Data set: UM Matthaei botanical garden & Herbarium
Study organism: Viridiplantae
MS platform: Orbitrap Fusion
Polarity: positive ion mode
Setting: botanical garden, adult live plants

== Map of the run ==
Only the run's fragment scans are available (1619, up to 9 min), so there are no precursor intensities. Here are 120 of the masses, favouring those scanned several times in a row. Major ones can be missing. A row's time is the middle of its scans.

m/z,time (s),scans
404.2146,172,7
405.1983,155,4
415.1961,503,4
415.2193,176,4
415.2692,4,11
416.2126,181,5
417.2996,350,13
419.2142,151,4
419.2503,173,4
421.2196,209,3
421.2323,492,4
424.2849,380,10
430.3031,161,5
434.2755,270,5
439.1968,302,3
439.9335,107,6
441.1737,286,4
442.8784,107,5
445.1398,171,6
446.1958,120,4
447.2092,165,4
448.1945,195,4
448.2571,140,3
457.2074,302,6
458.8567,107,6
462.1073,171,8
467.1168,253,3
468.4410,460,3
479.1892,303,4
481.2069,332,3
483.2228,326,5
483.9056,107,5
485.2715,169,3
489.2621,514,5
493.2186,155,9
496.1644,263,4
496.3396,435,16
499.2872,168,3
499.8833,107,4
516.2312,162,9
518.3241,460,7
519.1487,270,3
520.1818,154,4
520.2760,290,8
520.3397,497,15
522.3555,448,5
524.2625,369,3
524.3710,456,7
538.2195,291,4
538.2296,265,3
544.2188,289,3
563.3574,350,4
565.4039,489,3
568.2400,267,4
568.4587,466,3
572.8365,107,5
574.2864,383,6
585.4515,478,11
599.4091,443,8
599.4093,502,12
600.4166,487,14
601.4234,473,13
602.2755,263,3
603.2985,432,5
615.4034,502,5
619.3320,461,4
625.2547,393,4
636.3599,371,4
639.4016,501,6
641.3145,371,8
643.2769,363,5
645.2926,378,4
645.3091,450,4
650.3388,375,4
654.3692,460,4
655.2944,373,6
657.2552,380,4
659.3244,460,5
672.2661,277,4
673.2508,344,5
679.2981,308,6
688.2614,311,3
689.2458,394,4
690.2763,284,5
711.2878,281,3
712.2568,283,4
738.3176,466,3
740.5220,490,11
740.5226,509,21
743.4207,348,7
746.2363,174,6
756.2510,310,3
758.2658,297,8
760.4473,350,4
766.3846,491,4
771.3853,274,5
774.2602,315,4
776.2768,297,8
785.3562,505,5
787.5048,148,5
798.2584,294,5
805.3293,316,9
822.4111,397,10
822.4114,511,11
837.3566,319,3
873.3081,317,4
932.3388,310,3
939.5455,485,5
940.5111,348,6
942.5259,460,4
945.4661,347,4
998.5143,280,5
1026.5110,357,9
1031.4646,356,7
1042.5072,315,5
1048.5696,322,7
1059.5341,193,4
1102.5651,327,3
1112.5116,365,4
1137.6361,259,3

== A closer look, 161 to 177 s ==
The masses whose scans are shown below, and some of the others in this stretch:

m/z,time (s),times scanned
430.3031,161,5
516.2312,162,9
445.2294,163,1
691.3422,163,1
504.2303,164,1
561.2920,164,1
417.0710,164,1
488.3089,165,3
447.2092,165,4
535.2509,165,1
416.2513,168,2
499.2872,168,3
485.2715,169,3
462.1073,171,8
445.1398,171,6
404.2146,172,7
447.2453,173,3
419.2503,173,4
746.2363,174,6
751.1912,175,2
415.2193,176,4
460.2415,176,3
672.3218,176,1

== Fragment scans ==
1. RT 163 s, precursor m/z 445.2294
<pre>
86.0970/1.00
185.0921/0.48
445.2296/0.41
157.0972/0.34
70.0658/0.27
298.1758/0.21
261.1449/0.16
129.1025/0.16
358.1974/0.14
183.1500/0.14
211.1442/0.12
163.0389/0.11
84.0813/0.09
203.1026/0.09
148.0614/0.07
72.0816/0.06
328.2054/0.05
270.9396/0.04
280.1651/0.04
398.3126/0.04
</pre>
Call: Tentative composition C19H33N4O8+. Estimated probability 0.79.
Fragment ions:
- 445.2296 precursor
- 358.1974 C16H28N3O6+ (C3H5NO2 lost)
- 298.1758 C14H24N3O4+
- 280.1651 C14H22N3O3+
- 261.1449 C11H21N2O5+
- 211.1442 C11H19N2O2+
- 203.1026 C8H15N2O4+
- 185.0921 C8H13N2O3+
- 183.1500 C10H19N2O+
- 163.0389 C9H7O3+
- 157.0972 C7H13N2O2+
- 148.0614 C5H10NO4+
- 129.1025 C6H13N2O+
- 86.0970 C5H12N+
- 84.0813 C5H10N+
- 72.0816 C4H10N+
- 70.0658 C4H8N+
Chance of each structure for C19H32N4O8 [M+H]+:
- CCC(C)C(NC(=O)C1CCCN1C(=O)C(N)CO)C(=O)NC(CCC(=O)O)C(=O)O 34%
- something else 66%

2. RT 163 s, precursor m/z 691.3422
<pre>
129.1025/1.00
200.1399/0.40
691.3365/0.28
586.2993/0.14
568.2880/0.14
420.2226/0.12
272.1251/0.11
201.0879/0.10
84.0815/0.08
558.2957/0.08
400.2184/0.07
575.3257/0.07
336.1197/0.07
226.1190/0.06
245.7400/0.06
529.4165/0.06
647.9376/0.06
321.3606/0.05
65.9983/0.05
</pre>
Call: By mass alone: 129.1025 C6H13N2O+, 84.0815 C5H10N+. Formula: undetermined. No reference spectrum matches.

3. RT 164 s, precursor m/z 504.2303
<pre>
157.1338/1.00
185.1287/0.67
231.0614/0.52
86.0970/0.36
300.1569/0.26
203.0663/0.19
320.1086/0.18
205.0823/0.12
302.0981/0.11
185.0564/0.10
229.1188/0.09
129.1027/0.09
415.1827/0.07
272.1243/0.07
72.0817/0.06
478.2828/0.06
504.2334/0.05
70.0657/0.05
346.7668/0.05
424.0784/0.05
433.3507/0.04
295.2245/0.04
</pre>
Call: C20H34N5O10+; most likely C20H33N5O10 as [M+H]+. No structure assigned. Estimated probability 0.98. Likely class: Polypeptides.
Fragment ions:
- 504.2334 precursor
- 415.1827 C17H27N4O8+ (C3H7NO2 lost)
- 320.1086 C11H18N3O8+
- 302.0981 C11H16N3O7+
- 272.1243 C11H18N3O5+
- 231.0614 C8H11N2O6+
- 229.1188 C10H17N2O4+
- 205.0823 C7H13N2O5+
- 203.0663 C7H11N2O5+
- 185.1287 C9H17N2O2+
- 185.0564 C7H9N2O4+
- 157.1338 C8H17N2O+
- 129.1027 C6H13N2O+
- 86.0970 C5H12N+
- 72.0817 C4H10N+
- 70.0657 C4H8N+
Chance of each structure for C20H33N5O10 [M+H]+:
- CC(C)CC(NC(=O)C(C)N)C(=O)NC(CC(=O)O)C(=O)NC(CC(=O)O)C(=O)NC(C)C(=O)O (in silico) 12%
- something else 88%

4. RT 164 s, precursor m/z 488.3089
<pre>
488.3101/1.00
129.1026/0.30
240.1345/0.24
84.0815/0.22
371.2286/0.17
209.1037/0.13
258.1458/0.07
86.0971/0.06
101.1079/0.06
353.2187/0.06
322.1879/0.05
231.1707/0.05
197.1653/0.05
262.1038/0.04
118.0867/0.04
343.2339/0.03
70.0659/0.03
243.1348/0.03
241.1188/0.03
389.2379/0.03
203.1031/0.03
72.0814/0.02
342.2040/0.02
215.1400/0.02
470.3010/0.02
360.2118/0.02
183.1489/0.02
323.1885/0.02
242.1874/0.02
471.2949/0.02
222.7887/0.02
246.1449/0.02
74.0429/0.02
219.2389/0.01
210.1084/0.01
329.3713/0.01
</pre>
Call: C22H42N5O7+; most likely C22H41N5O7 as [M+H]+. No structure assigned. Estimated probability 0.96.
Fragment ions:
- 488.3101 precursor
- 371.2286 C17H31N4O5+
- 353.2187 C17H29N4O4+
- 343.2339 C16H31N4O4+
- 322.1879 C14H28NO7+
- 262.1038 C9H16N3O6+
- 258.1458 C11H20N3O4+
- 246.1449 C10H20N3O4+
- 243.1348 C11H19N2O4+
- 242.1874 C12H24N3O2+
- 241.1188 C11H17N2O4+
- 240.1345 C11H18N3O3+
- 231.1707 C11H23N2O3+
- 215.1400 C10H19N2O3+
- 209.1037 C9H13N4O2+
- 203.1031 C8H15N2O4+
- 197.1653 C11H21N2O+
- 183.1489 C10H19N2O+
- 129.1026 C6H13N2O+
- 118.0867 C5H12NO2+
- 101.1079 C5H13N2+
- 86.0971 C5H12N+
- 84.0815 C5H10N+
- 72.0814 C4H10N+
- 70.0659 C4H8N+

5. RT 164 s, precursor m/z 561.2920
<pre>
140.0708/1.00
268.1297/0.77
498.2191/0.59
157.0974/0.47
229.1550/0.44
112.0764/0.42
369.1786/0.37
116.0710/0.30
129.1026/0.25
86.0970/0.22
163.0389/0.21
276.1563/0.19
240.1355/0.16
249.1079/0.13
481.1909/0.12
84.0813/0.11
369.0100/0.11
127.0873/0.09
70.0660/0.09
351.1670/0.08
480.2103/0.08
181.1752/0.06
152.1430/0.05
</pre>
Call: By mass alone: 157.0974 C7H13N2O2+, 152.1430 C10H18N+, 140.0708 C7H10NO2+, 129.1026 C6H13N2O+, 127.0873 C6H11N2O+, 116.0710 C5H10NO2+, 112.0764 C6H10NO+, 86.0970 C5H12N+, 84.0813 C5H10N+. Often a marker: 86.0970 (leucine or isoleucine immonium); isomers are possible. Formula: undetermined. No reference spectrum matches.

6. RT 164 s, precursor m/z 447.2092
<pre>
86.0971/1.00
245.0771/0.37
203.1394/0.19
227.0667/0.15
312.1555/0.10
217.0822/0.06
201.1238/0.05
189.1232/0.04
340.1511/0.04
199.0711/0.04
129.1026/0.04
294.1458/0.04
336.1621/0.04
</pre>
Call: C18H31N4O9+; most likely C18H30N4O9 as [M+H]+. No structure assigned. Estimated probability 0.99. Likely class: Polypeptides.
Fragment ions:
- 340.1511 C15H22N3O6+
- 312.1555 C14H22N3O5+
- 294.1458 C14H20N3O4+
- 245.0771 C9H13N2O6+
- 227.0667 C9H11N2O5+
- 217.0822 C8H13N2O5+
- 203.1394 C9H19N2O3+
- 201.1238 C9H17N2O3+
- 199.0711 C8H11N2O4+
- 189.1232 C8H17N2O3+
- 129.1026 C6H13N2O+
- 86.0971 C5H12N+

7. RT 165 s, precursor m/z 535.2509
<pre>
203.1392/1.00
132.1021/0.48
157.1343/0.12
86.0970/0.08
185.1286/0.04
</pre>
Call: By mass alone: 157.1343 C8H17N2O+, 132.1021 C6H14NO2+, 86.0970 C5H12N+. Tentative formulas, best first: C24H35N6O8+ 0.10. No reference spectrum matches.

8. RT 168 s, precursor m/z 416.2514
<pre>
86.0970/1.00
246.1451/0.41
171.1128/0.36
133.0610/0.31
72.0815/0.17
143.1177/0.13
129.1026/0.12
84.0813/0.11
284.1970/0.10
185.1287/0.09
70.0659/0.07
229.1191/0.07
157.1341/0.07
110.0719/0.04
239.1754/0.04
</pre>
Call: C18H34N5O6+; most likely C18H33N5O6 as [M+H]+. No structure assigned. Estimated probability 0.95.
Fragment ions:
- 284.1970 C14H26N3O3+
- 246.1451 C10H20N3O4+
- 239.1754 C13H23N2O2+
- 229.1191 C10H17N2O4+
- 185.1287 C9H17N2O2+
- 171.1128 C8H15N2O2+
- 157.1341 C8H17N2O+
- 143.1177 C7H15N2O+
- 133.0610 C4H9N2O3+
- 129.1026 C6H13N2O+
- 110.0719 C5H8N3+
- 86.0970 C5H12N+
- 84.0813 C5H10N+
- 72.0815 C4H10N+
- 70.0659 C4H8N+

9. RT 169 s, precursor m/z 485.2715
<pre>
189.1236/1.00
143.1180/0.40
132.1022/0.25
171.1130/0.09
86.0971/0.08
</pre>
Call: By mass alone: 171.1130 C8H15N2O2+, 143.1180 C7H15N2O+, 132.1022 C6H14NO2+, 86.0971 C5H12N+. Tentative formulas, best first: C20H41N2O11+ 0.21; C21H37N6O7+ 0.15. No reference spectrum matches.

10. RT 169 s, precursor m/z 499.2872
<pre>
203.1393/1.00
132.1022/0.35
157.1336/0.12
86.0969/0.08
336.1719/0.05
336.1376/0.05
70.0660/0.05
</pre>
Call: By mass alone: 157.1336 C8H17N2O+, 132.1022 C6H14NO2+, 86.0969 C5H12N+. Tentative formulas, best first: C22H39N6O7+ 0.16. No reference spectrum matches.

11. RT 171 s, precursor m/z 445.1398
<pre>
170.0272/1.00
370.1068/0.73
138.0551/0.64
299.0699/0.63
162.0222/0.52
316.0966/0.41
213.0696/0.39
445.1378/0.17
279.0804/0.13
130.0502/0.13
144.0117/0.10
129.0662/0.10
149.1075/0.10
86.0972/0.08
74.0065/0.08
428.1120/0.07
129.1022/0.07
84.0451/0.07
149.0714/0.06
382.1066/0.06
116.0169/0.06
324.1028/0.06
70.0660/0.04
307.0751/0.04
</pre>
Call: C17H25N4O8S+; most likely C17H24N4O8S as [M+H]+. No structure assigned. Estimated probability 0.97. Likely class: Carboxylic acids and derivatives.
Fragment ions:
- 445.1378 precursor
- 428.1120 C17H22N3O8S+ (NH3 lost)
- 382.1066 C16H20N3O6S+ (CH5NO2 lost)
- 370.1068 C15H20N3O6S+ (C2H5NO2 lost)
- 324.1028 C14H18N3O4S+
- 316.0966 C12H18N3O5S+
- 307.0751 C14H15N2O4S+
- 299.0699 C12H15N2O5S+
- 279.0804 C13H15N2O3S+
- 170.0272 C7H8NO2S+
- 162.0222 C5H8NO3S+
- 149.1075 C9H13N2+
- 149.0714 C8H9N2O+
- 144.0117 C5H6NO2S+
- 138.0551 C7H8NO2+
- 130.0502 C5H8NO3+
- 129.1022 C6H13N2O+
- 129.0662 C5H9N2O2+
- 116.0169 C4H6NOS+
- 86.0972 C5H12N+
- 84.0451 C4H6NO+
- 74.0065 C2H4NS+
- 70.0660 C4H8N+
Chance of each structure for C17H24N4O8S [M+H]+:
- NC(CCC(=O)NC(CSCCCN1C(=O)C=CC1=O)C(=O)NCC(=O)O)C(=O)O (in silico) 15%
- CC1=CC(=O)N(CCSCC(NC(=O)CCC(N)C(=O)O)C(=O)NCC(=O)O)C1=O (in silico) 3%
- something else 82%

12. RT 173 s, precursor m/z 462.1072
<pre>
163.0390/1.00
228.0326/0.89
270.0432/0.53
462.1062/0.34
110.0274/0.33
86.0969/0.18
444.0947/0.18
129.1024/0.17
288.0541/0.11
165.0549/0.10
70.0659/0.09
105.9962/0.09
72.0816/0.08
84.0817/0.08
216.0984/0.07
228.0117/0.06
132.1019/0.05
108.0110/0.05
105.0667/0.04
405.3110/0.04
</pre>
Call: C18H24NO11S+; most likely C18H23NO11S as [M+H]+. No structure assigned. Estimated probability 0.91.
Fragment ions:
- 462.1062 precursor
- 444.0947 C18H22NO10S+ (H2O lost)
- 288.0541 C11H14NO6S+
- 270.0432 C11H12NO5S+
- 228.0326 C9H10NO4S+
- 165.0549 C9H9O3+
- 163.0390 C9H7O3+
- 132.1019 C6H14NO2+
- 110.0274 C2H8NO2S+
- 108.0110 C2H6NO2S+
- 105.9962 C2H4NO2S+
- 86.0969 C5H12N+
- 84.0817 C5H10N+
- 72.0816 C4H10N+
- 70.0659 C4H8N+

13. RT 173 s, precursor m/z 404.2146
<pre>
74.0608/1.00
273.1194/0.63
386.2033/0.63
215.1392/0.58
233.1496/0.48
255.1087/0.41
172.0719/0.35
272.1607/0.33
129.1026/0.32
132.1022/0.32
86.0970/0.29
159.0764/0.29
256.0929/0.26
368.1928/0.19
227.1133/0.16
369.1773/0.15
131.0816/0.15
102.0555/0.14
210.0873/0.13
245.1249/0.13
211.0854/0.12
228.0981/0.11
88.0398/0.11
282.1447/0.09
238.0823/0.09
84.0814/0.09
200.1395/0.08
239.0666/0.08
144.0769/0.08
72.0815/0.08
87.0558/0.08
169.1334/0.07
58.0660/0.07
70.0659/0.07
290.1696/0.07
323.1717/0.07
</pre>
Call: C16H30N5O7+; most likely C16H29N5O7 as [M+H]+. No structure assigned. Estimated probability 1.00. Likely class: Polypeptides.
Fragment ions:
- 386.2033 C16H28N5O6+ (H2O lost)
- 369.1773 C16H25N4O6+ (H2O + NH3 lost)
- 368.1928 C16H26N5O5+ (2 H2O lost)
- 323.1717 C15H23N4O4+
- 282.1447 C13H20N3O4+
- 273.1194 C10H17N4O5+
- 272.1607 C12H22N3O4+
- 256.0929 C10H14N3O5+
- 255.1087 C10H15N4O4+
- 245.1249 C9H17N4O4+
- 233.1496 C10H21N2O4+
- 228.0981 C9H14N3O4+
- 215.1392 C10H19N2O3+
- 211.0854 C11H9N5+•
- 210.0873 C9H12N3O3+
- 200.1395 C9H18N3O2+
- 172.0719 C6H10N3O3+
- 169.1334 C9H17N2O+
- 159.0764 C6H11N2O3+
- 144.0769 C5H10N3O2+
- 132.1022 C6H14NO2+
- 131.0816 C5H11N2O2+
- 129.1026 C6H13N2O+
- 102.0555 C4H8NO2+
- 88.0398 C3H6NO2+
- 87.0558 C3H7N2O+
- 86.0970 C5H12N+
- 84.0814 C5H10N+
- 74.0608 C3H8NO+
- 72.0815 C4H10N+
- 70.0659 C4H8N+
- 58.0660 C3H8N+

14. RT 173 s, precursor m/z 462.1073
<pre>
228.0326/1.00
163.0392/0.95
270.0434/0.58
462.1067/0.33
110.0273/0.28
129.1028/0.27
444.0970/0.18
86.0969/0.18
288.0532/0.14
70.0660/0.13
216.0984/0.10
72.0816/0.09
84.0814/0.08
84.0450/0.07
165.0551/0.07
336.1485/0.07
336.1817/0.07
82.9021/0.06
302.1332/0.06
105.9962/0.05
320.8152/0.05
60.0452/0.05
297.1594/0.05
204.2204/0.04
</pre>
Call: C18H24NO11S+; most likely C18H23NO11S as [M+H]+. No structure assigned. Estimated probability 0.91.
Fragment ions:
- 462.1067 precursor
- 444.0970 C18H22NO10S+ (H2O lost)
- 288.0532 C11H14NO6S+
- 270.0434 C11H12NO5S+
- 228.0326 C9H10NO4S+
- 165.0551 C9H9O3+
- 163.0392 C9H7O3+
- 110.0273 C2H8NO2S+
- 105.9962 C2H4NO2S+
- 86.0969 C5H12N+
- 84.0814 C5H10N+
- 84.0450 C4H6NO+
- 72.0816 C4H10N+
- 70.0660 C4H8N+
- 60.0452 C2H6NO+

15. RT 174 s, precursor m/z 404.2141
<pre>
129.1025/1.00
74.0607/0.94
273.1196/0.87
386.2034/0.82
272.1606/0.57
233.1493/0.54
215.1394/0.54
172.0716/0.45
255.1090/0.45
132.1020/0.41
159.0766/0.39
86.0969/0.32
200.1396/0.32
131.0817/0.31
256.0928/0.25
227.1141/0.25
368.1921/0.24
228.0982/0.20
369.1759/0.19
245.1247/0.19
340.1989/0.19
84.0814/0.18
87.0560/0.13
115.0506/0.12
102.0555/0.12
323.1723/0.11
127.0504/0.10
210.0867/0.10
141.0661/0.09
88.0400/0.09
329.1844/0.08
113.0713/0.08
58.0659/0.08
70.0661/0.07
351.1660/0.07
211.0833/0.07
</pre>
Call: C16H30N5O7+; most likely C16H29N5O7 as [M+H]+. No structure assigned. Estimated probability 1.00. Likely class: Polypeptides.
Fragment ions:
- 386.2034 C16H28N5O6+ (H2O lost)
- 369.1759 C16H25N4O6+ (H2O + NH3 lost)
- 368.1921 C16H26N5O5+ (2 H2O lost)
- 351.1660 C16H23N4O5+ (2 H2O + NH3 lost)
- 340.1989 C15H26N5O4+ (CH2O2 + H2O lost)
- 323.1723 C15H23N4O4+
- 273.1196 C10H17N4O5+
- 272.1606 C12H22N3O4+
- 256.0928 C10H14N3O5+
- 255.1090 C10H15N4O4+
- 245.1247 C9H17N4O4+
- 233.1493 C10H21N2O4+
- 228.0982 C9H14N3O4+
- 227.1141 C9H15N4O3+
- 215.1394 C10H19N2O3+
- 211.0833 C8H11N4O3+
- 210.0867 C9H12N3O3+
- 200.1396 C9H18N3O2+
- 172.0716 C6H10N3O3+
- 159.0766 C6H11N2O3+
- 141.0661 C6H9N2O2+
- 132.1020 C6H14NO2+
- 131.0817 C5H11N2O2+
- 129.1025 C6H13N2O+
- 127.0504 C5H7N2O2+
- 115.0506 C4H7N2O2+
- 113.0713 C5H9N2O+
- 102.0555 C4H8NO2+
- 88.0400 C3H6NO2+
- 87.0560 C3H7N2O+
- 86.0969 C5H12N+
- 84.0814 C5H10N+
- 74.0607 C3H8NO+
- 70.0661 C4H8N+
- 58.0659 C3H8N+

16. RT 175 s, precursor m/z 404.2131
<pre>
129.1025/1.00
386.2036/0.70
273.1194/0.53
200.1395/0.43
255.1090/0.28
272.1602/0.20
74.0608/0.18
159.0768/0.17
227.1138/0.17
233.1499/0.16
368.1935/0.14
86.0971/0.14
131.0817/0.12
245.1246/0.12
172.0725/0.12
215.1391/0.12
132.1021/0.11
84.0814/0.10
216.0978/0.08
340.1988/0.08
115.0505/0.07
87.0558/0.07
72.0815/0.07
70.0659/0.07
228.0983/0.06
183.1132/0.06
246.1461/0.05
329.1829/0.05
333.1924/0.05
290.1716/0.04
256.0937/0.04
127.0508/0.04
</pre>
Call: C16H30N5O7+; most likely C16H29N5O7 as [M+H]+. No structure assigned. Estimated probability 0.97. Likely class: Polypeptides.
Fragment ions:
- 386.2036 C16H28N5O6+ (H2O lost)
- 368.1935 C16H26N5O5+ (2 H2O lost)
- 340.1988 C15H26N5O4+ (CH2O2 + H2O lost)
- 329.1829 C14H25N4O5+ (C2H5NO2 lost)
- 290.1716 C12H24N3O5+
- 273.1194 C10H17N4O5+
- 272.1602 C12H22N3O4+
- 256.0937 C10H14N3O5+
- 255.1090 C10H15N4O4+
- 246.1461 C10H20N3O4+
- 245.1246 C9H17N4O4+
- 233.1499 C10H21N2O4+
- 228.0983 C9H14N3O4+
- 216.0978 C8H14N3O4+
- 215.1391 C10H19N2O3+
- 200.1395 C9H18N3O2+
- 183.1132 C9H15N2O2+
- 172.0725 C6H10N3O3+
- 159.0768 C6H11N2O3+
- 132.1021 C6H14NO2+
- 131.0817 C5H11N2O2+
- 129.1025 C6H13N2O+
- 127.0508 C5H7N2O2+
- 115.0505 C4H7N2O2+
- 87.0558 C3H7N2O+
- 86.0971 C5H12N+
- 84.0814 C5H10N+
- 74.0608 C3H8NO+
- 72.0815 C4H10N+
- 70.0659 C4H8N+

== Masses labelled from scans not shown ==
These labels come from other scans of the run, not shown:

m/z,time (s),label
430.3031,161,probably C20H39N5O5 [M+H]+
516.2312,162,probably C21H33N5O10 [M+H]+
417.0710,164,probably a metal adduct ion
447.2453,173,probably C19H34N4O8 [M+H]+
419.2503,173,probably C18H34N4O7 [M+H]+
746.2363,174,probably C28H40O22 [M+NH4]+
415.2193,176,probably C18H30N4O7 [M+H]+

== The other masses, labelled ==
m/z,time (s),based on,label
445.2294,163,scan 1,tentatively C19H33N4O8+
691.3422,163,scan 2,unknown
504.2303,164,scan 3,probably C20H33N5O10 [M+H]+
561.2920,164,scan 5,unknown
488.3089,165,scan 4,probably C22H41N5O7 [M+H]+
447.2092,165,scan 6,probably C18H30N4O9 [M+H]+
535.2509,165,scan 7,unknown
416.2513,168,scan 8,probably C18H33N5O6 [M+H]+
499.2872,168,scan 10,unknown
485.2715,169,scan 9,unknown
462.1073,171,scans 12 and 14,probably C18H23NO11S [M+H]+
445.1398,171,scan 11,probably C17H24N4O8S [M+H]+
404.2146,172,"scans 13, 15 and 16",probably C16H29N5O7 [M+H]+
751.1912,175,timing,probably [M+Na]+ of the molecule that gives 746.2363 (C28H40O22)
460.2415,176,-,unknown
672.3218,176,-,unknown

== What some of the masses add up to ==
- At 174 s, 2 masses probably come from one molecule, C28H40O22: 746.2363 [M+NH4]+ and 751.1912 [M+Na]+.